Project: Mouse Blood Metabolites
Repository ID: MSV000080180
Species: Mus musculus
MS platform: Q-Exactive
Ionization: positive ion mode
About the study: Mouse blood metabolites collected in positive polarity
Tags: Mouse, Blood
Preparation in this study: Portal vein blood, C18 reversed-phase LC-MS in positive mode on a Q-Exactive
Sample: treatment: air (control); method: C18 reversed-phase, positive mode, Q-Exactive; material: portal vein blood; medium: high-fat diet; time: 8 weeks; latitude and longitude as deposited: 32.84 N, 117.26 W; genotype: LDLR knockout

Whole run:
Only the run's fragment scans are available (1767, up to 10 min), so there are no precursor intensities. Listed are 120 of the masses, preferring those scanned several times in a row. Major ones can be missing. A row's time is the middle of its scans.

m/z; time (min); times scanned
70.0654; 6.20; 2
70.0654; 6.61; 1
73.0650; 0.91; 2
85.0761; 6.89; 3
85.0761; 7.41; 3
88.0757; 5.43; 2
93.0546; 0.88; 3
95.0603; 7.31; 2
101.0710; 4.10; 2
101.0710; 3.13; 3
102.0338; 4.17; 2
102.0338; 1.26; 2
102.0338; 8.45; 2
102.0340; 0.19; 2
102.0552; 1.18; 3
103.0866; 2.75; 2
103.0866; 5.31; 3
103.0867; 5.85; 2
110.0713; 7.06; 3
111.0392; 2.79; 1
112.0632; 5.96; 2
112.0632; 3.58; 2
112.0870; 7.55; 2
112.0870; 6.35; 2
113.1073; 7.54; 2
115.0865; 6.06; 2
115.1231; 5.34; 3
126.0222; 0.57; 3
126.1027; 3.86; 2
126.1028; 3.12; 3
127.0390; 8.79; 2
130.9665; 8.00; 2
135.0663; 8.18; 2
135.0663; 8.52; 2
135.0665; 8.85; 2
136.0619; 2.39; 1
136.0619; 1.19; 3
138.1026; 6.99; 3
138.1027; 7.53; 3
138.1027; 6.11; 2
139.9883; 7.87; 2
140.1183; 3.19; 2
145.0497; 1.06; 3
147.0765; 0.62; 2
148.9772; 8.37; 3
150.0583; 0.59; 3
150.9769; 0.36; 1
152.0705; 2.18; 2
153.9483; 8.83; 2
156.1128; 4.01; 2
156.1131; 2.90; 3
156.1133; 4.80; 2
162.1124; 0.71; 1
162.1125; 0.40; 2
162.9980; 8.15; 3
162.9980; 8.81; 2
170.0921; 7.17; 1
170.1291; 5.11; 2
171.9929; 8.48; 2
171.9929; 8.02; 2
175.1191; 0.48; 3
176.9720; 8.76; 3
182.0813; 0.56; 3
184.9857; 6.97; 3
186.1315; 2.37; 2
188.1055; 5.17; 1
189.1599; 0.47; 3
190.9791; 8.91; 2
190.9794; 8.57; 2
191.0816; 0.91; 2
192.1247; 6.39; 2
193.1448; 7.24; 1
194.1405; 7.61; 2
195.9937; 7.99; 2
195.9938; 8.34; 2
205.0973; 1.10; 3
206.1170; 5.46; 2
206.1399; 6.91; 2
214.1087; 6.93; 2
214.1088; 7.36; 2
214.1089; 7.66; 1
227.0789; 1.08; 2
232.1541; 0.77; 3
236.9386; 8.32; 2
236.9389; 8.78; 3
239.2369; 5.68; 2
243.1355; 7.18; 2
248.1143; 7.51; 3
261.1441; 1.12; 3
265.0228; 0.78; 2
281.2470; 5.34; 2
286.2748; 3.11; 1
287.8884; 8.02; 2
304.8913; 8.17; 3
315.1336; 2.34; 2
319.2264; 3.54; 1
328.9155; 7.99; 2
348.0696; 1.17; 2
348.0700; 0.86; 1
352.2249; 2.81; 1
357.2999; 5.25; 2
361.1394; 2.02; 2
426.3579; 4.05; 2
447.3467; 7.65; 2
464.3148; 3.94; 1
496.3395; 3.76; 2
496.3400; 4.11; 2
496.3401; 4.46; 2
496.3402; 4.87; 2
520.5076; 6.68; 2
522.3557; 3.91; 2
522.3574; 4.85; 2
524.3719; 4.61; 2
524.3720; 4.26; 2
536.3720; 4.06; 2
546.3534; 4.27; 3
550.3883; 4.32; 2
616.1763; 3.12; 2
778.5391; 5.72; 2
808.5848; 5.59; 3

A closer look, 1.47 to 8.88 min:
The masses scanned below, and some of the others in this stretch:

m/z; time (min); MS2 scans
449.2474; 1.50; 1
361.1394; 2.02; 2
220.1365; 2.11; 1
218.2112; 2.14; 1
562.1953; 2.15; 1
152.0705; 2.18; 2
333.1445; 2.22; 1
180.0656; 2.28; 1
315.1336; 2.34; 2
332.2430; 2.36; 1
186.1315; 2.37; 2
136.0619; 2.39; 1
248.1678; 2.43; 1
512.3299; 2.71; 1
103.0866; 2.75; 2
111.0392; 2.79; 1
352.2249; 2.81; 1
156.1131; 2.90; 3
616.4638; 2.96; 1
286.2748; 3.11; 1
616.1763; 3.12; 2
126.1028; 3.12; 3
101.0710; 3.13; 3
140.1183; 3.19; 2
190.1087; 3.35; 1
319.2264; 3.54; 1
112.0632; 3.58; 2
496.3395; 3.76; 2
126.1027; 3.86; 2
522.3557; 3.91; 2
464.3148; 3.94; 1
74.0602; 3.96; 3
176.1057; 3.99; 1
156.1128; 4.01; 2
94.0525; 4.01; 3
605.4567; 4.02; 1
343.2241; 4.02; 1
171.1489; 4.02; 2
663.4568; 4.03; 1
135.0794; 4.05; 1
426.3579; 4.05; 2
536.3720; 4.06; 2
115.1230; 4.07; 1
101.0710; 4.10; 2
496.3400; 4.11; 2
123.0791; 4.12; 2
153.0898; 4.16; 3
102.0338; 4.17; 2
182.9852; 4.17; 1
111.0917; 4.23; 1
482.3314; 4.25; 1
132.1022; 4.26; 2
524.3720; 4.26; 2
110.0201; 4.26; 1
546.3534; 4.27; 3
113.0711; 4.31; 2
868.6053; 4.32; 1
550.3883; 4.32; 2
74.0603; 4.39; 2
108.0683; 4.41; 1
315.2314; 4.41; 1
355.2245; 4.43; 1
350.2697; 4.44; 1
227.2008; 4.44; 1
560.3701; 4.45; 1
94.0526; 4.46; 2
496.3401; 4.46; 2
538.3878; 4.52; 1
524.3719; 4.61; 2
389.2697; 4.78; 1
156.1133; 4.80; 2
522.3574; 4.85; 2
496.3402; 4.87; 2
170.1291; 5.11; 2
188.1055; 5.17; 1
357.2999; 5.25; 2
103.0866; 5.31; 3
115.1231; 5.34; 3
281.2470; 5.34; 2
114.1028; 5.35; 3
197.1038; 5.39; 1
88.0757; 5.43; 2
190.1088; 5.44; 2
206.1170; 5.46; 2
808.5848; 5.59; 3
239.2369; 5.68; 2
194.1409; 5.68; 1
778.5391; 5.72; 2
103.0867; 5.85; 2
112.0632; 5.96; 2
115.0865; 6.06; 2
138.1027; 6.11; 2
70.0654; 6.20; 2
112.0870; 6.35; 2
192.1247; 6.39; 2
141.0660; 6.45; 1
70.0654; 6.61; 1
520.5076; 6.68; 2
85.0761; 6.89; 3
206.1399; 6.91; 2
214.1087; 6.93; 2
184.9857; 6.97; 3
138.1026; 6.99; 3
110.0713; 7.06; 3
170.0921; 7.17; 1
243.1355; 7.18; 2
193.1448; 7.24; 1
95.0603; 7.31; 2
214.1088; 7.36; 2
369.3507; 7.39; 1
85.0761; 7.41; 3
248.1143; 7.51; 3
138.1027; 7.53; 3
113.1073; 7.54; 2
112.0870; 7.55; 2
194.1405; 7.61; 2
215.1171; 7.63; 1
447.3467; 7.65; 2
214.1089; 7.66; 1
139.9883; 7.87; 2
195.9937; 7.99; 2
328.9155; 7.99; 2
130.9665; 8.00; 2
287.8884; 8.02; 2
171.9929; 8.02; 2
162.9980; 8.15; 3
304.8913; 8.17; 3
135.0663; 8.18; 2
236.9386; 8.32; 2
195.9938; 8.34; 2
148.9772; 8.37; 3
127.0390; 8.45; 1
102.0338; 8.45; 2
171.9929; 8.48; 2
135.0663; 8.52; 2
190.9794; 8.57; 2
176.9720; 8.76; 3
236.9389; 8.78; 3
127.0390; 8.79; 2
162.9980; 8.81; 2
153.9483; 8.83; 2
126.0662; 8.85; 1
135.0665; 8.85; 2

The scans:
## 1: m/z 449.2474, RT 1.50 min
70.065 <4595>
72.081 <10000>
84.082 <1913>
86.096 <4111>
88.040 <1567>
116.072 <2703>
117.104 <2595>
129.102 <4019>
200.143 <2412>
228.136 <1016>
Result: Formula candidates: C24H37N2O4S+, score 0.17. By mass alone: 88.040 C3H6NO2+, 86.096 C5H12N+, 84.082 C5H10N+, 72.081 C4H10N+, 70.065 C4H8N+. Possible markers: 86.096 (leucine or isoleucine immonium), 84.082 (lysine or pipecolate immonium), 70.065 (proline immonium).

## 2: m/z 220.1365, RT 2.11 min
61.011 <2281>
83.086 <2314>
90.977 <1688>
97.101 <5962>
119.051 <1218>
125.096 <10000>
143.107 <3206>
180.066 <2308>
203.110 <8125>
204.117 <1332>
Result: Tentative composition C10H22NO2S+. Confidence 0.65.
Annotated peaks:
203.110 = C10H19O2S+ (loss of NH3)
143.107 = C8H15O2+ (loss of C2H7NS)
125.096 = C8H13O+
97.101 = C7H13+
83.086 = C6H11+
61.011 = C2H5S+

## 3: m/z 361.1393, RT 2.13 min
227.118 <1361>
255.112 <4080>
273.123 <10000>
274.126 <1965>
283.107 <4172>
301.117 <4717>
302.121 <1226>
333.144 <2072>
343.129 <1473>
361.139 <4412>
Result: C18H21N2O6+; most likely C18H20N2O6 as [M+H]+. No structure assigned. Confidence 0.97.
Annotated peaks:
361.139 = C18H21N2O6+ (precursor)
343.129 = C18H19N2O5+ (loss of H2O)
333.144 = C17H21N2O5+ (loss of CO)
301.117 = C16H17N2O4+ (loss of C2H4O2)
283.107 = C16H15N2O3+ (loss of C2H6O3)
273.123 = C15H17N2O3+ (loss of C3H4O3)
255.112 = C15H15N2O2+
227.118 = C14H15N2O+
Chance of each structure for C18H20N2O6 [M+H]+:
CC1=C(CCC(=O)O)C(=Cc2[nH]c(C=O)c(C)c2CCC(=O)O)NC1=O (in silico) (9%)
Cc1c(-c2[nH]c(C=O)c(CCC(=O)O)c2C)[nH]c(C=O)c1CCC(=O)O (in silico) (3%)
Cc1c(C=O)[nH]c(-c2[nH]c(C=O)c(C)c2CCC(=O)O)c1CCC(=O)O (in silico) (3%)
other (85%)

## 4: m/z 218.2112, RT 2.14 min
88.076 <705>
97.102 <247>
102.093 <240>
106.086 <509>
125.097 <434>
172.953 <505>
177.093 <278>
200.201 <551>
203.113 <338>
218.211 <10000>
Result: C12H28NO2+; most likely C12H27NO2 as [M+H]+. No structure assigned. Confidence 0.95.
Annotated peaks:
218.211 = C12H28NO2+ (precursor)
200.201 = C12H26NO+ (loss of H2O)
106.086 = C4H12NO2+
97.102 = C7H13+
88.076 = C4H10NO+
Chance of each structure:
2-[2-hydroxyethyl(octyl)amino]ethanol, CCCCCCCCN(CCO)CCO as [M+H]+ (29%)
Dodecanoic acid, CCCCCCCCCCCC(=O)O as [M+NH4]+ (27%)
other (44%)

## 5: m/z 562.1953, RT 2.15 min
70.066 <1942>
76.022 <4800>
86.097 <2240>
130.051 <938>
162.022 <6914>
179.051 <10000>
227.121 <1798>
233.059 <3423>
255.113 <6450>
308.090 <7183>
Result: By mass alone: 130.051 C5H8NO3+, 86.097 C5H12N+, 70.066 C4H8N+. Possible markers: 86.097 (leucine or isoleucine immonium), 70.066 (proline immonium).

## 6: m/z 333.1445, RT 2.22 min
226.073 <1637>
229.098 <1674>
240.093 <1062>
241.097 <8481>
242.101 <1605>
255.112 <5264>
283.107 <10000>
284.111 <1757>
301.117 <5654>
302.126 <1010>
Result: C17H21N2O5+; most likely C17H20N2O5 as [M+H]+. No structure assigned. Confidence 0.97.
Annotated peaks:
302.126 = C16H18N2O4+•
301.117 = C16H17N2O4+ (loss of CH4O)
283.107 = C16H15N2O3+
255.112 = C15H15N2O2+ (loss of C2H6O3)
241.097 = C14H13N2O2+ (loss of C3H8O3)
229.098 = C13H13N2O2+
226.073 = C13H10N2O2+•

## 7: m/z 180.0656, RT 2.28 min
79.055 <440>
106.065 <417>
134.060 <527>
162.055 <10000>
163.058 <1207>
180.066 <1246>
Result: C9H10NO3+; most likely C9H9NO3 as [M+H]+. No structure assigned. Confidence 0.88.
Annotated peaks:
180.066 = C9H10NO3+ (precursor)
162.055 = C9H8NO2+ (loss of H2O)
134.060 = C8H8NO+ (loss of CH2O2)
106.065 = C7H8N+ (loss of C2H2O3)
79.055 = C6H7+

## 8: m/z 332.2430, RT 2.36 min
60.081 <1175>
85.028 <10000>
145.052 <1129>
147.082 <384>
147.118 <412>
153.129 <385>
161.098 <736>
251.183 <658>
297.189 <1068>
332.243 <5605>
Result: Fragments are those of a acylcarnitine. Mass fits CAR 10:0;O, C17H33NO5, as [M+H]+. The places of the oxygens and of any double bond are not determined.
Annotated peaks:
332.243 = C17H34NO5+ (precursor)
85.028 = C4H5O2+
60.081 = C3H10N+

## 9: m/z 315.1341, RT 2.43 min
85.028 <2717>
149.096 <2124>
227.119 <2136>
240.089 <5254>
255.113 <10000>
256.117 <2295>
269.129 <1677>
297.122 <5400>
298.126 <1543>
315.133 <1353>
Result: C17H19N2O4+; most likely C17H18N2O4 as [M+H]+. No structure assigned. Confidence 0.90.
Annotated peaks:
315.133 = C17H19N2O4+ (precursor)
297.122 = C17H17N2O3+ (loss of H2O)
269.129 = C16H17N2O2+ (loss of CH2O2)
255.113 = C15H15N2O2+ (loss of C2H4O2)
240.089 = C14H12N2O2+•
227.119 = C14H15N2O+ (loss of C3H4O3)
149.096 = C10H13O+
85.028 = C4H5O2+

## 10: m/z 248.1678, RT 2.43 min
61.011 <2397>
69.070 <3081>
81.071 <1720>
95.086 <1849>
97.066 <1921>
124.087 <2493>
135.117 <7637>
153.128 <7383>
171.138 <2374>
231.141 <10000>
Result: The ion is C12H26NO2S+. Confidence 0.98.
Annotated peaks:
231.141 = C12H23O2S+ (loss of NH3)
171.138 = C10H19O2+ (loss of C2H7NS)
153.128 = C10H17O+
135.117 = C10H15+
95.086 = C7H11+
81.071 = C6H9+
69.070 = C5H9+
61.011 = C2H5S+

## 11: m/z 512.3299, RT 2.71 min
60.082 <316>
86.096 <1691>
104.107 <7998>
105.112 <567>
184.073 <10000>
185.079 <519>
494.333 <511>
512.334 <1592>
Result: By mass alone: 104.107 C5H14NO+, 86.096 C5H12N+. Possible markers: 104.107 (choline).

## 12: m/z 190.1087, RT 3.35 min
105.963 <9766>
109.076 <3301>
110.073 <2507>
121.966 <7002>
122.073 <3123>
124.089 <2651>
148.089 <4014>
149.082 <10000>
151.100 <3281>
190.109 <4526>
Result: Tentative composition C9H12N5+. This ion alone may not settle the call. Some main peaks are unassigned, so the spectrum may be mixed.

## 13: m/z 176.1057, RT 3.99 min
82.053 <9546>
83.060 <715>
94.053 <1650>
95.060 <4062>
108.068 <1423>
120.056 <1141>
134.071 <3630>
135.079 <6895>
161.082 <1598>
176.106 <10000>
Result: Tentative composition C11H14NO+. The call may need more than this one scan.

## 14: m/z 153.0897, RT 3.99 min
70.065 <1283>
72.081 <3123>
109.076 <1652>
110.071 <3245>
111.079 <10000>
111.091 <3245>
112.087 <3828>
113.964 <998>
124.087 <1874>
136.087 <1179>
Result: Neutral losses: C2H2O to 111.079. By mass alone: 111.091 C6H11N2+, 109.076 C6H9N2+, 72.081 C4H10N+.

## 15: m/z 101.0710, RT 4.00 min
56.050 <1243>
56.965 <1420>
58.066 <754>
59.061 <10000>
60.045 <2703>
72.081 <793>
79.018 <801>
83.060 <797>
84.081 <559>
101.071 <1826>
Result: C4H9N2O+; most likely C4H8N2O as [M+H]+. No structure assigned. Confidence 0.77.
Annotated peaks:
101.071 = C4H9N2O+ (precursor)
83.060 = C4H7N2+ (loss of H2O)
60.045 = C2H6NO+ (loss of C2H3N)
59.061 = C2H7N2+ (loss of C2H2O)
58.066 = C3H8N+ (loss of HNCO)
56.050 = C3H6N+ (loss of CH3NO)
Chance of each structure for C4H8N2O [M+H]+:
N-(1-aminoethenyl)acetamide, C=C(N)NC(C)=O (15%)
N-(methyliminomethyl)acetamide, CN=CNC(C)=O (7%)
other (78%)

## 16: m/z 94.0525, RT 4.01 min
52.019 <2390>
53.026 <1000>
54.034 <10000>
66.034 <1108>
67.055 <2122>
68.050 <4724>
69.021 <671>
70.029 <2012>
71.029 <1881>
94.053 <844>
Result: By mass alone: 66.034 C4H4N+, 54.034 C3H4N+, 52.019 C3H2N+.

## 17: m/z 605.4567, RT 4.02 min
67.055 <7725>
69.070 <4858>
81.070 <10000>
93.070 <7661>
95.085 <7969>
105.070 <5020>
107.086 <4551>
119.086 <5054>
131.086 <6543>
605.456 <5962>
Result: Tentative composition C40H61O4+.
Annotated peaks:
605.456 = C40H61O4+ (precursor)
131.086 = C10H11+
119.086 = C9H11+
107.086 = C8H11+
105.070 = C8H9+
95.085 = C7H11+
93.070 = C7H9+
81.070 = C6H9+
69.070 = C5H9+
67.055 = C5H7+

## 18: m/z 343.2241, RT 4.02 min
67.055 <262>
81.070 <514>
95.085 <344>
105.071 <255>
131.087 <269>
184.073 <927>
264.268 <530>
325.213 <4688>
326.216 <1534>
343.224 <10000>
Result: A weak lead: FA 20:4;O, C20H32O3, [M+Na]+. Confidence 0.64.
Annotated peaks:
343.224 = C20H32NaO3+ (precursor)
325.213 = C20H30NaO2+ (loss of H2O)
105.071 = C8H9+
95.085 = C7H11+
81.070 = C6H9+
67.055 = C5H7+

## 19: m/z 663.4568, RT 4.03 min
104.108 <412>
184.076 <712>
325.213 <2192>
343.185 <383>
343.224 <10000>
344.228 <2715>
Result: Comes out with scan 18, and together they fit one molecule, C20H32O3, as [M+Na]+ there and [2M+Na]+ here. A weak lead: FA 20:4;O, C20H32O3, [2M+Na]+. This ion alone may not settle the call. Confidence 0.59.
Annotated peaks:
343.224 = C20H32NaO3+
325.213 = C20H30NaO2+

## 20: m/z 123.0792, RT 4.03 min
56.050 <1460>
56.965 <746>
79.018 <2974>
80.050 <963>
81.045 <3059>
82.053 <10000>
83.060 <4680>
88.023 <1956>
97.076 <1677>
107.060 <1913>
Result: By mass alone: 107.060 C6H7N2+, 83.060 C4H7N2+, 81.045 C4H5N2+, 80.050 C5H6N+, 79.018 C5H3O+, 56.050 C3H6N+.

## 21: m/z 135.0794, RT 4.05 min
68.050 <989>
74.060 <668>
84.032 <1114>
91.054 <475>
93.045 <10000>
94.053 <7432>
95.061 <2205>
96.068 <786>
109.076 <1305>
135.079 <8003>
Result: By mass alone: 95.061 C5H7N2+, 93.045 C5H5N2+, 68.050 C4H6N+.

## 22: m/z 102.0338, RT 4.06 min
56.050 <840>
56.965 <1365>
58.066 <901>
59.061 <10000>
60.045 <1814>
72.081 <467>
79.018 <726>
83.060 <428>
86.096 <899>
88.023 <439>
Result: Unknown.

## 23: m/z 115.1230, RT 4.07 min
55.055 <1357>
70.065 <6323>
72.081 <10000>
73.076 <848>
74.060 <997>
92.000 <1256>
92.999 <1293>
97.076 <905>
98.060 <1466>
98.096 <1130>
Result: C6H15N2+; most likely C6H14N2 as [M+H]+. No structure assigned. Confidence 0.89.
Annotated peaks:
98.096 = C6H12N+ (loss of NH3)
73.076 = C3H9N2+ (loss of C3H6)
72.081 = C4H10N+ (loss of C2H5N)
70.065 = C4H8N+ (loss of C2H7N)
55.055 = C4H7+ (loss of C2H8N2)

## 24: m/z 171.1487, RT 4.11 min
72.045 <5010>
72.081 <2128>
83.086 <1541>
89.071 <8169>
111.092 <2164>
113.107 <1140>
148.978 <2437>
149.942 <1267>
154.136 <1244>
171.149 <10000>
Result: [M+H]+ of C9H18N2O; best candidate, uncertain: 3-Cyclohexyl-1,1-dimethylurea, CN(C)C(=O)NC1CCCCC1. Confidence 0.55.
Annotated peaks:
171.149 = C9H19N2O+ (precursor)
113.107 = C6H13N2+ (loss of C3H6O)
111.092 = C6H11N2+ (loss of C3H8O)
89.071 = C3H9N2O+ (loss of C6H10)
83.086 = C6H11+ (loss of C3H8N2O)
72.081 = C4H10N+ (loss of C5H9NO)
72.045 = C3H6NO+ (loss of C6H13N)
Chance of each structure for C9H18N2O [M+H]+:
3-Cyclohexyl-1,1-dimethylurea, CN(C)C(=O)NC1CCCCC1 (55%)
other (45%)

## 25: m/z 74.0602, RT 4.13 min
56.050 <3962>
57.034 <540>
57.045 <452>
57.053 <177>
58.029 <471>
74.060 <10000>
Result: C3H8NO+; most likely C3H7NO as [M+H]+. No structure assigned. Confidence 0.96.
Annotated peaks:
74.060 = C3H8NO+ (precursor)
58.029 = C2H4NO+ (loss of CH4)
57.034 = C3H5O+ (loss of NH3)
56.050 = C3H6N+ (loss of H2O)
Chance of each structure for C3H7NO [M+H]+:
Aminoacetone, CC(=O)CN (42%)
Acetone oxime, CC(C)=NO (6%)
N-Methylacetamide, CNC(C)=O (3%)
3-Aminopropanal, NCCC=O (3%)
other (46%)

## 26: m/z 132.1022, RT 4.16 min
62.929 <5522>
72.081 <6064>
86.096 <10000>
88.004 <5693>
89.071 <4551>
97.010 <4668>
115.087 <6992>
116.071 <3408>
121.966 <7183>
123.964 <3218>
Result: C6H14NO2+; most likely C6H13NO2 as [M+H]+. No structure assigned. Some main peaks are unassigned, so the spectrum may be mixed.

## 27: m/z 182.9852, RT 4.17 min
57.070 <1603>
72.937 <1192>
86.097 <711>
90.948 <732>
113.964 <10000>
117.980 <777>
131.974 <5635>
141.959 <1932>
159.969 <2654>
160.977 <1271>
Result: Likely inorganic or metal-containing ion. Confidence 0.80.

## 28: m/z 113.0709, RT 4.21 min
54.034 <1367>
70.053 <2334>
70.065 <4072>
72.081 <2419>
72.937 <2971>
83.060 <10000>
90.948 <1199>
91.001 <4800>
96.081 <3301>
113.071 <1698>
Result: C5H9N2O+; most likely C5H8N2O as [M+H]+. No structure assigned. Confidence 0.85.
Annotated peaks:
113.071 = C5H9N2O+ (precursor)
83.060 = C4H7N2+ (loss of CH2O)
70.065 = C4H8N+ (loss of HNCO)
54.034 = C3H4N+ (loss of C2H5NO)

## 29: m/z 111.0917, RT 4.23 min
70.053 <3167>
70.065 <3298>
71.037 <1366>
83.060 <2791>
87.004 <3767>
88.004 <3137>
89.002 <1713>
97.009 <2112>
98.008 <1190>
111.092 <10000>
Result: The ion is C6H11N2+. Confidence 1.00.
Annotated peaks:
111.092 = C6H11N2+ (precursor)
83.060 = C4H7N2+ (loss of C2H4)
70.065 = C4H8N+ (loss of C2H3N)

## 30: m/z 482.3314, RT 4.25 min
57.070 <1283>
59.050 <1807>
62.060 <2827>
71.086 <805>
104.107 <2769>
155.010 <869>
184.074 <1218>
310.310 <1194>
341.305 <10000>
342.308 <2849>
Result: By mass alone: 104.107 C5H14NO+, 71.086 C5H11+, 62.060 C2H8NO+, 59.050 C3H7O+, 57.070 C4H9+. Possible markers: 104.107 (choline).

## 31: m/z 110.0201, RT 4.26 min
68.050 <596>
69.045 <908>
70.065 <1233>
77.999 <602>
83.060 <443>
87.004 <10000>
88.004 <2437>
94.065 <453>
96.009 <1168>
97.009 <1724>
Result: Likely inorganic or metal-containing ion. This scan alone may not settle the call. Confidence 0.89.

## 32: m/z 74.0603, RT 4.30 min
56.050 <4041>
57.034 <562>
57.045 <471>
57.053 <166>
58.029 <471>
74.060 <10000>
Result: C3H8NO+; most likely C3H7NO as [M+H]+. No structure assigned. Confidence 0.96.
Annotated peaks:
74.060 = C3H8NO+ (precursor)
58.029 = C2H4NO+ (loss of CH4)
57.034 = C3H5O+ (loss of NH3)
56.050 = C3H6N+ (loss of H2O)
Chance of each structure for C3H7NO [M+H]+:
Aminoacetone, CC(=O)CN (42%)
Acetone oxime, CC(C)=NO (6%)
N-Methylacetamide, CNC(C)=O (3%)
3-Aminopropanal, NCCC=O (3%)
other (46%)

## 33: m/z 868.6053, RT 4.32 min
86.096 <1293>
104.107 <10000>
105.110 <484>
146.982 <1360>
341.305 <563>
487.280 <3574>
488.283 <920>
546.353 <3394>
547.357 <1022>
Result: By mass alone: 104.107 C5H14NO+, 86.096 C5H12N+. Possible markers: 104.107 (choline).

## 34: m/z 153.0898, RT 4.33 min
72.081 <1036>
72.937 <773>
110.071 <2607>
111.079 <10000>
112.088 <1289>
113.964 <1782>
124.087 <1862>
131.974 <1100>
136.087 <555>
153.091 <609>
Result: Neutral losses: C2H2O to 111.079. By mass alone: 72.081 C4H10N+.

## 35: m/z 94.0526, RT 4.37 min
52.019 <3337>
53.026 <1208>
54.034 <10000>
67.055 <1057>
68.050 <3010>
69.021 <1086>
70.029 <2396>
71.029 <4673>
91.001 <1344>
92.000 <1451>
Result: By mass alone: 54.034 C3H4N+, 52.019 C3H2N+.

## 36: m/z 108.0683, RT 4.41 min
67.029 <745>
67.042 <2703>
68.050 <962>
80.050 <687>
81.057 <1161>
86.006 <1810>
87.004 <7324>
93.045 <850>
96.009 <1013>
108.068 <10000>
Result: Neutral losses: HCN to 81.057. By mass alone: 93.045 C5H5N2+, 80.050 C5H6N+, 68.050 C4H6N+, 67.029 C3H3N2+.

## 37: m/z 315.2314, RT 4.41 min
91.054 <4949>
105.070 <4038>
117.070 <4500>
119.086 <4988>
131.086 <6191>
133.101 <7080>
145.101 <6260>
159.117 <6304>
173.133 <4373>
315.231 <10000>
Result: A weak lead: FA 20:5;O methyl ester, C21H32O3, [M+H-H2O]+. Confidence 0.68.
Annotated peaks:
315.231 = C21H31O2+ (precursor)
173.133 = C13H17+
159.117 = C12H15+
145.101 = C11H13+
133.101 = C10H13+
131.086 = C10H11+
119.086 = C9H11+
117.070 = C9H9+
105.070 = C8H9+
91.054 = C7H7+

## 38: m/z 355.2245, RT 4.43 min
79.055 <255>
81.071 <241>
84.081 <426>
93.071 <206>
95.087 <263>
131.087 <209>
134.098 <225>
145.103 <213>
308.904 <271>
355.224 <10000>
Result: By mass alone: 95.087 C7H11+, 93.071 C7H9+, 84.081 C5H10N+, 81.071 C6H9+, 79.055 C6H7+. Possible markers: 84.081 (lysine or pipecolate immonium).

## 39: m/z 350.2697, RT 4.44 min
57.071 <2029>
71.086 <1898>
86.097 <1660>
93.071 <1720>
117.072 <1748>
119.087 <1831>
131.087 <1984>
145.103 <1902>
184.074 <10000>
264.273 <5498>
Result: By mass alone: 93.071 C7H9+, 86.097 C5H12N+, 71.086 C5H11+, 57.071 C4H9+.

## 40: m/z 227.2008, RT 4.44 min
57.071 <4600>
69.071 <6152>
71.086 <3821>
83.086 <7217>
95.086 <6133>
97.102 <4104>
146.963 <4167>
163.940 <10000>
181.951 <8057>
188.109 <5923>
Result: By mass alone: 97.102 C7H13+, 95.086 C7H11+, 83.086 C6H11+, 71.086 C5H11+, 69.071 C5H9+, 57.071 C4H9+.

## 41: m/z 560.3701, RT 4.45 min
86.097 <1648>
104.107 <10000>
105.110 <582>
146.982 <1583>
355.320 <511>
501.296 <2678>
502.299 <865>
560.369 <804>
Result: A weak lead: LPC 19:0, C27H56NO7P, [M+Na]+. Confidence 0.50.
Annotated peaks:
560.369 = C27H56NNaO7P+ (precursor)
501.296 = C24H47NaO7P+ (loss of C3H9N)
355.320 = C22H43O3+
146.982 = C2H5NaO4P+
104.107 = C5H14NO+
86.097 = C5H12N+

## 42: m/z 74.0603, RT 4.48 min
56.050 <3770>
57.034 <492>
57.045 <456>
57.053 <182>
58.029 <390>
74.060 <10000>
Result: C3H8NO+; most likely C3H7NO as [M+H]+. No structure assigned. Confidence 0.96.
Annotated peaks:
74.060 = C3H8NO+ (precursor)
58.029 = C2H4NO+ (loss of CH4)
57.034 = C3H5O+ (loss of NH3)
56.050 = C3H6N+ (loss of H2O)
Chance of each structure for C3H7NO [M+H]+:
Aminoacetone, CC(=O)CN (42%)
Acetone oxime, CC(C)=NO (6%)
N-Methylacetamide, CNC(C)=O (3%)
3-Aminopropanal, NCCC=O (3%)
other (46%)

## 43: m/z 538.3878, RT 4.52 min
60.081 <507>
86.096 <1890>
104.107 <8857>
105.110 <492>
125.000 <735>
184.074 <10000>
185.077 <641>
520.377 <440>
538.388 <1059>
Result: Comes out with scan 41, and together they fit one molecule, C27H56NO7P, as [M+Na]+ there and [M+H]+ here. Fragments are those of a lysophosphatidylcholine. Mass fits LPC 19:0, C27H56NO7P, as [M+H]+.
Annotated peaks:
538.388 = C27H57NO7P+ (precursor)
520.377 = C27H55NO6P+ (loss of H2O)
184.074 = C5H15NO4P+
125.000 = C2H6O4P+
104.107 = C5H14NO+
86.096 = C5H12N+
60.081 = C3H10N+

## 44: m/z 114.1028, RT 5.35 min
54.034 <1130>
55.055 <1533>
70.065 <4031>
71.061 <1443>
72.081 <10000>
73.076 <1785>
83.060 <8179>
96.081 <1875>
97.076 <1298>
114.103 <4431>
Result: C5H12N3+; most likely C5H11N3 as [M+H]+. No structure assigned. Confidence 0.89.
Annotated peaks:
114.103 = C5H12N3+ (precursor)
97.076 = C5H9N2+ (loss of NH3)
83.060 = C4H7N2+ (loss of CH5N)
73.076 = C3H9N2+ (loss of C2H3N)
72.081 = C4H10N+ (loss of CH2N2)
71.061 = C3H7N2+ (loss of C2H5N)
70.065 = C4H8N+ (loss of CH4N2)
55.055 = C4H7+ (loss of CH5N3)
54.034 = C3H4N+ (loss of C2H8N2)

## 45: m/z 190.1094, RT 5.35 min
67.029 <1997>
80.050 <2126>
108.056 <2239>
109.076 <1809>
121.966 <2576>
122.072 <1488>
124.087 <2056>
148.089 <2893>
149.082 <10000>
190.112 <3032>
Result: The ion is C9H12N5+. Confidence 0.97.
Annotated peaks:
149.082 = C7H9N4+ (loss of C2H3N)
124.087 = C6H10N3+ (loss of C3H2N2)
122.072 = C6H8N3+ (loss of C3H4N2)
109.076 = C6H9N2+ (loss of C3H3N3)
108.056 = C5H6N3+ (loss of C4H6N2)
80.050 = C5H6N+
67.029 = C3H3N2+

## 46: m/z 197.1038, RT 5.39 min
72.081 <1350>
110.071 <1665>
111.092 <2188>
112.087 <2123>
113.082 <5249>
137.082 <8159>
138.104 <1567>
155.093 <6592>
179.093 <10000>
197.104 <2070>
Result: C8H13N4O2+; most likely C8H12N4O2 as [M+H]+. No structure assigned. Confidence 0.93.
Annotated peaks:
197.104 = C8H13N4O2+ (precursor)
179.093 = C8H11N4O+ (loss of H2O)
155.093 = C6H11N4O+ (loss of C2H2O)
137.082 = C6H9N4+ (loss of C2H4O2)
113.082 = C4H9N4+ (loss of C4H4O2)
112.087 = C5H10N3+ (loss of C3H3NO2)
111.092 = C6H11N2+ (loss of C2H2N2O2)
110.071 = C5H8N3+ (loss of C3H5NO2)
72.081 = C4H10N+

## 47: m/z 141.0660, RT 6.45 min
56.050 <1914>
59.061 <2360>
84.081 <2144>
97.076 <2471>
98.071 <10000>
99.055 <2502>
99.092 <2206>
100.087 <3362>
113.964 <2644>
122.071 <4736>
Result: C6H9N2O2+; most likely C6H8N2O2 as [M+H]+. No structure assigned. Some main peaks are unassigned, so the spectrum may be mixed.

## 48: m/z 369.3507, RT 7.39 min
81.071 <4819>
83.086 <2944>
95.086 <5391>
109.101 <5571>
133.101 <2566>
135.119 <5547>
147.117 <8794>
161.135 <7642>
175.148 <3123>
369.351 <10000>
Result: Tentatively Cholesterol, CC(C)CCCC(C)C1CCC2C3CC=C4CC(O)CCC4(C)C3CCC12C or a related isomer (C27H46O, [M+H-H2O]+). Confidence 0.58. Likely class: Steroids and steroid derivatives.
Annotated peaks:
369.351 = C27H45+ (precursor)
175.148 = C13H19+
147.117 = C11H15+
133.101 = C10H13+
109.101 = C8H13+
95.086 = C7H11+
83.086 = C6H11+
81.071 = C6H9+
Chance of each structure for C27H46O [M+H-H2O]+:
Cholesterol, CC(C)CCCC(C)C1CCC2C3CC=C4CC(O)CCC4(C)C3CCC12C (29%)
other (71%)

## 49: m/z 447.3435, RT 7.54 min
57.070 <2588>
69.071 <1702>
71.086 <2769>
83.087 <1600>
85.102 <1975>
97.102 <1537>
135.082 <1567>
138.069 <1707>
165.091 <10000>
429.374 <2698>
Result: By mass alone: 97.102 C7H13+, 85.102 C6H13+, 83.087 C6H11+, 71.086 C5H11+, 69.071 C5H9+, 57.070 C4H9+.

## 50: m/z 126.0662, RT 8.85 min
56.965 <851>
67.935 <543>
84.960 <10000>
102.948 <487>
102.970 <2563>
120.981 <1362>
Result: C5H8N3O+; most likely C5H7N3O as [M+H]+. No structure assigned. Some main peaks are unassigned, so the spectrum may be mixed.

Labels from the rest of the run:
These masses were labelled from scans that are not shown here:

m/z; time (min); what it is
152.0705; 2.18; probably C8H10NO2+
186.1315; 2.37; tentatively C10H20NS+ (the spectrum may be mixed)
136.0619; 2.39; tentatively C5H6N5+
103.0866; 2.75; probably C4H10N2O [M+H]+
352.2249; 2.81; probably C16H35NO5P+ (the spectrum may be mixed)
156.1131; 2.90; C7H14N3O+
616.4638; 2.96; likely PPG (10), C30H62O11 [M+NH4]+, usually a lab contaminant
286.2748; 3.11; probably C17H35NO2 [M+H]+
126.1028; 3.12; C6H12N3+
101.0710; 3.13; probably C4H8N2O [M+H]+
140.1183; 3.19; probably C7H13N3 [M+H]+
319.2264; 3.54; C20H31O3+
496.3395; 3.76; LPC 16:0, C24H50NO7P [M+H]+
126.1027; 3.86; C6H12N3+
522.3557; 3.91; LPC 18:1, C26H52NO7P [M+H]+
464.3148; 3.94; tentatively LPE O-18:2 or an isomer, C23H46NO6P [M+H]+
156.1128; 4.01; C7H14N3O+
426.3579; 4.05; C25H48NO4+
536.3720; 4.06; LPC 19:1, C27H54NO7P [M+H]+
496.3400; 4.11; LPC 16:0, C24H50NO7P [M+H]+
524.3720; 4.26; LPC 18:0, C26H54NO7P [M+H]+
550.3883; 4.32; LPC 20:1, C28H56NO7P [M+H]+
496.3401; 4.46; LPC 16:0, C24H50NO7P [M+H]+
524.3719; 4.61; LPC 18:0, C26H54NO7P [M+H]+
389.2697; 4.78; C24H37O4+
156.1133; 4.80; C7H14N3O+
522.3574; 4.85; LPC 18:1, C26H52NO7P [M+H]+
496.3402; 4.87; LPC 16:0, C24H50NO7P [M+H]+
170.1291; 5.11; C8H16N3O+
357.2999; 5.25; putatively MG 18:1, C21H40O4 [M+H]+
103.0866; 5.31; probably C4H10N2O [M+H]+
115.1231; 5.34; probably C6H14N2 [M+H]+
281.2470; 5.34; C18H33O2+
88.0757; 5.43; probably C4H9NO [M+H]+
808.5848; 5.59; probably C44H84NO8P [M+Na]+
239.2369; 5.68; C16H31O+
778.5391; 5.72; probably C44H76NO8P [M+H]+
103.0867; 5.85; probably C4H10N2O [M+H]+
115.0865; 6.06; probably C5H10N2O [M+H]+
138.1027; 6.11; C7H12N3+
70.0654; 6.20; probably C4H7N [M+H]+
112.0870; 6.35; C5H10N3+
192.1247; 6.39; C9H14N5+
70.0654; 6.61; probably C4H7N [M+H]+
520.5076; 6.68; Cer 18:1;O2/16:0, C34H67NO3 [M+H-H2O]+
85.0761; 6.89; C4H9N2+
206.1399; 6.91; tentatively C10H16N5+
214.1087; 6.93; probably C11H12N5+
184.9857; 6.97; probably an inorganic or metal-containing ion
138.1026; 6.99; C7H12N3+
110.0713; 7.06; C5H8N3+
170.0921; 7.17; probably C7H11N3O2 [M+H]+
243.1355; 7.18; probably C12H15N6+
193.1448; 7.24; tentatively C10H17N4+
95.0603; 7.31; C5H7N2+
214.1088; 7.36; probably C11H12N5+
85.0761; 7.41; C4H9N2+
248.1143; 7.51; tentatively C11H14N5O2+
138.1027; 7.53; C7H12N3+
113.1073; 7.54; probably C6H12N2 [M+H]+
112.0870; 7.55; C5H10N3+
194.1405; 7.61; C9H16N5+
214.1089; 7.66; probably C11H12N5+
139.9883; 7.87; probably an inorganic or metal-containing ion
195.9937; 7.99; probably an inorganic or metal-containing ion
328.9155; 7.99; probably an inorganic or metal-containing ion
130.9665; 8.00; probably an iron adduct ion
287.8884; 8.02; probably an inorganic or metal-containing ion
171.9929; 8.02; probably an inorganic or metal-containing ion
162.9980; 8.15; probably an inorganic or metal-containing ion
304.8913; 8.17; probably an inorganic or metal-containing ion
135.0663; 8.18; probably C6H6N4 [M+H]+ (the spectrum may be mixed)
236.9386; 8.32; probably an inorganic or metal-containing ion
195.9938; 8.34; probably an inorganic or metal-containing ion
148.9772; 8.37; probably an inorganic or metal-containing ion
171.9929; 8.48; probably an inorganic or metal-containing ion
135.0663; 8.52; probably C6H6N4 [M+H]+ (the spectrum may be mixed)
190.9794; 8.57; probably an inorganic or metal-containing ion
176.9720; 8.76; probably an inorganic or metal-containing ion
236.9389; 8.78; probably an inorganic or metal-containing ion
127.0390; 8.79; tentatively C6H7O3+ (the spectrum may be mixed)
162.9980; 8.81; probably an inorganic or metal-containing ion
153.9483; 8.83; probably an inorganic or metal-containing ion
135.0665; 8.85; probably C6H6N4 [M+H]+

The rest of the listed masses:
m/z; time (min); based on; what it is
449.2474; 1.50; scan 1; unassigned
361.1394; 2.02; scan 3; probably C18H20N2O6 [M+H]+
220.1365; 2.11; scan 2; tentatively C10H22NO2S+
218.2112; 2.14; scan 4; probably C12H27NO2 [M+H]+
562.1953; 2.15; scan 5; unassigned
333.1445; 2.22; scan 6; probably C17H20N2O5 [M+H]+
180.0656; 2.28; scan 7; probably C9H9NO3 [M+H]+
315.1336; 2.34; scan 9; probably C17H18N2O4 [M+H]+
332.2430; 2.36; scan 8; CAR 10:0;O, C17H33NO5 [M+H]+
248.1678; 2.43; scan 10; C12H26NO2S+
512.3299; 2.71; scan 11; unassigned
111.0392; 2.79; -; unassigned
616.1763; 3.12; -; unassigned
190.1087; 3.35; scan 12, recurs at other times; tentatively C9H12N5+ (the spectrum may be mixed) (perhaps background, or a peak's tail)
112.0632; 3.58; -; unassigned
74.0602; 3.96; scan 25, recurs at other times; probably C3H7NO [M+H]+ (perhaps background, or a peak's tail)
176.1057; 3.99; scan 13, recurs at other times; tentatively C11H14NO+ (perhaps background, or a peak's tail)
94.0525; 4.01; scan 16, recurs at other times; unassigned (perhaps background, or a peak's tail)
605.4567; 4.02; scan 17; tentatively C40H61O4+
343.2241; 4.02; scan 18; tentatively FA 20:4;O, C20H32O3 [M+Na]+
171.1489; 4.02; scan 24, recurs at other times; tentatively 3-Cyclohexyl-1,1-dimethylurea, C9H18N2O [M+H]+ (perhaps background, or a peak's tail)
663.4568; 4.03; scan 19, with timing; probably [2M+Na]+ of the molecule that gives 343.2241 (tentatively FA 20:4;O)
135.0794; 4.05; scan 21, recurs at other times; unassigned (perhaps background, or a peak's tail)
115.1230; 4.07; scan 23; probably C6H14N2 [M+H]+
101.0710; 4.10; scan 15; probably C4H8N2O [M+H]+
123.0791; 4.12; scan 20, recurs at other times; unassigned (perhaps background, or a peak's tail)
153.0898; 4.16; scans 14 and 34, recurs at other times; unassigned (perhaps background, or a peak's tail)
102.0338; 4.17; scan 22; unassigned
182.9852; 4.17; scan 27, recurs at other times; probably an inorganic or metal-containing ion (perhaps background, or a peak's tail)
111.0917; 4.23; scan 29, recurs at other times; C6H11N2+ (perhaps background, or a peak's tail)
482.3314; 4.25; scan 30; unassigned
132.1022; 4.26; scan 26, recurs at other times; probably C6H13NO2 [M+H]+ (the spectrum may be mixed) (perhaps background, or a peak's tail)
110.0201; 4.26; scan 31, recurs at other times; probably an inorganic or metal-containing ion (perhaps background, or a peak's tail)
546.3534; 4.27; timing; probably [M+Na]+ of the molecule that gives 524.3720 (LPC 18:0)
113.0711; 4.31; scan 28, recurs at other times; probably C5H8N2O [M+H]+ (perhaps background, or a peak's tail)
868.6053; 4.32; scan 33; unassigned
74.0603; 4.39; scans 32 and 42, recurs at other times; probably C3H7NO [M+H]+ (perhaps background, or a peak's tail)
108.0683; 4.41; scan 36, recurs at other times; unassigned (perhaps background, or a peak's tail)
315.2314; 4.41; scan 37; tentatively FA 20:5;O methyl ester, C21H32O3 [M+H-H2O]+
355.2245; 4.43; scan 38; unassigned
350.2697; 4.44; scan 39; unassigned
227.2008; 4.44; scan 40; unassigned
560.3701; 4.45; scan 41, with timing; probably [M+Na]+ of the molecule that gives 538.3878 (LPC 19:0)
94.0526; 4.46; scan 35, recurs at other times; unassigned (perhaps background, or a peak's tail)
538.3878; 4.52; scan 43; LPC 19:0, C27H56NO7P [M+H]+
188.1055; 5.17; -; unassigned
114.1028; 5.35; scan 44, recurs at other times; probably C5H11N3 [M+H]+ (perhaps background, or a peak's tail)
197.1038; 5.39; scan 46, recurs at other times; probably C8H12N4O2 [M+H]+ (perhaps background, or a peak's tail)
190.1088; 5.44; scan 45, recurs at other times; C9H12N5+ (perhaps background, or a peak's tail)
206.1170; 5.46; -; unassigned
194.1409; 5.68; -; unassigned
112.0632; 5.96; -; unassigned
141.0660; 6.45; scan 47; probably C6H8N2O2 [M+H]+ (the spectrum may be mixed)
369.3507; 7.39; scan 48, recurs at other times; tentatively Cholesterol or an isomer, C27H46O [M+H-H2O]+ (perhaps background, or a peak's tail)
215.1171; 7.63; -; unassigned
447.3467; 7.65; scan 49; unassigned
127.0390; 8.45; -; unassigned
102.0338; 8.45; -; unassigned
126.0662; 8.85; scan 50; probably C5H7N3O [M+H]+ (the spectrum may be mixed)

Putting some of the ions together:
- At 4.02 min, 2 masses probably come from one molecule, tentatively FA 20:4;O (C20H32O3): 343.2241 [M+Na]+ and 663.4568 [2M+Na]+.
- At 4.26 min, 2 masses probably come from one molecule, LPC 18:0 (C26H54NO7P): 524.3720 [M+H]+ and 546.3534 [M+Na]+.
- At 4.52 min, 2 masses probably come from one molecule, LPC 19:0 (C27H56NO7P): 538.3878 [M+H]+ and 560.3701 [M+Na]+.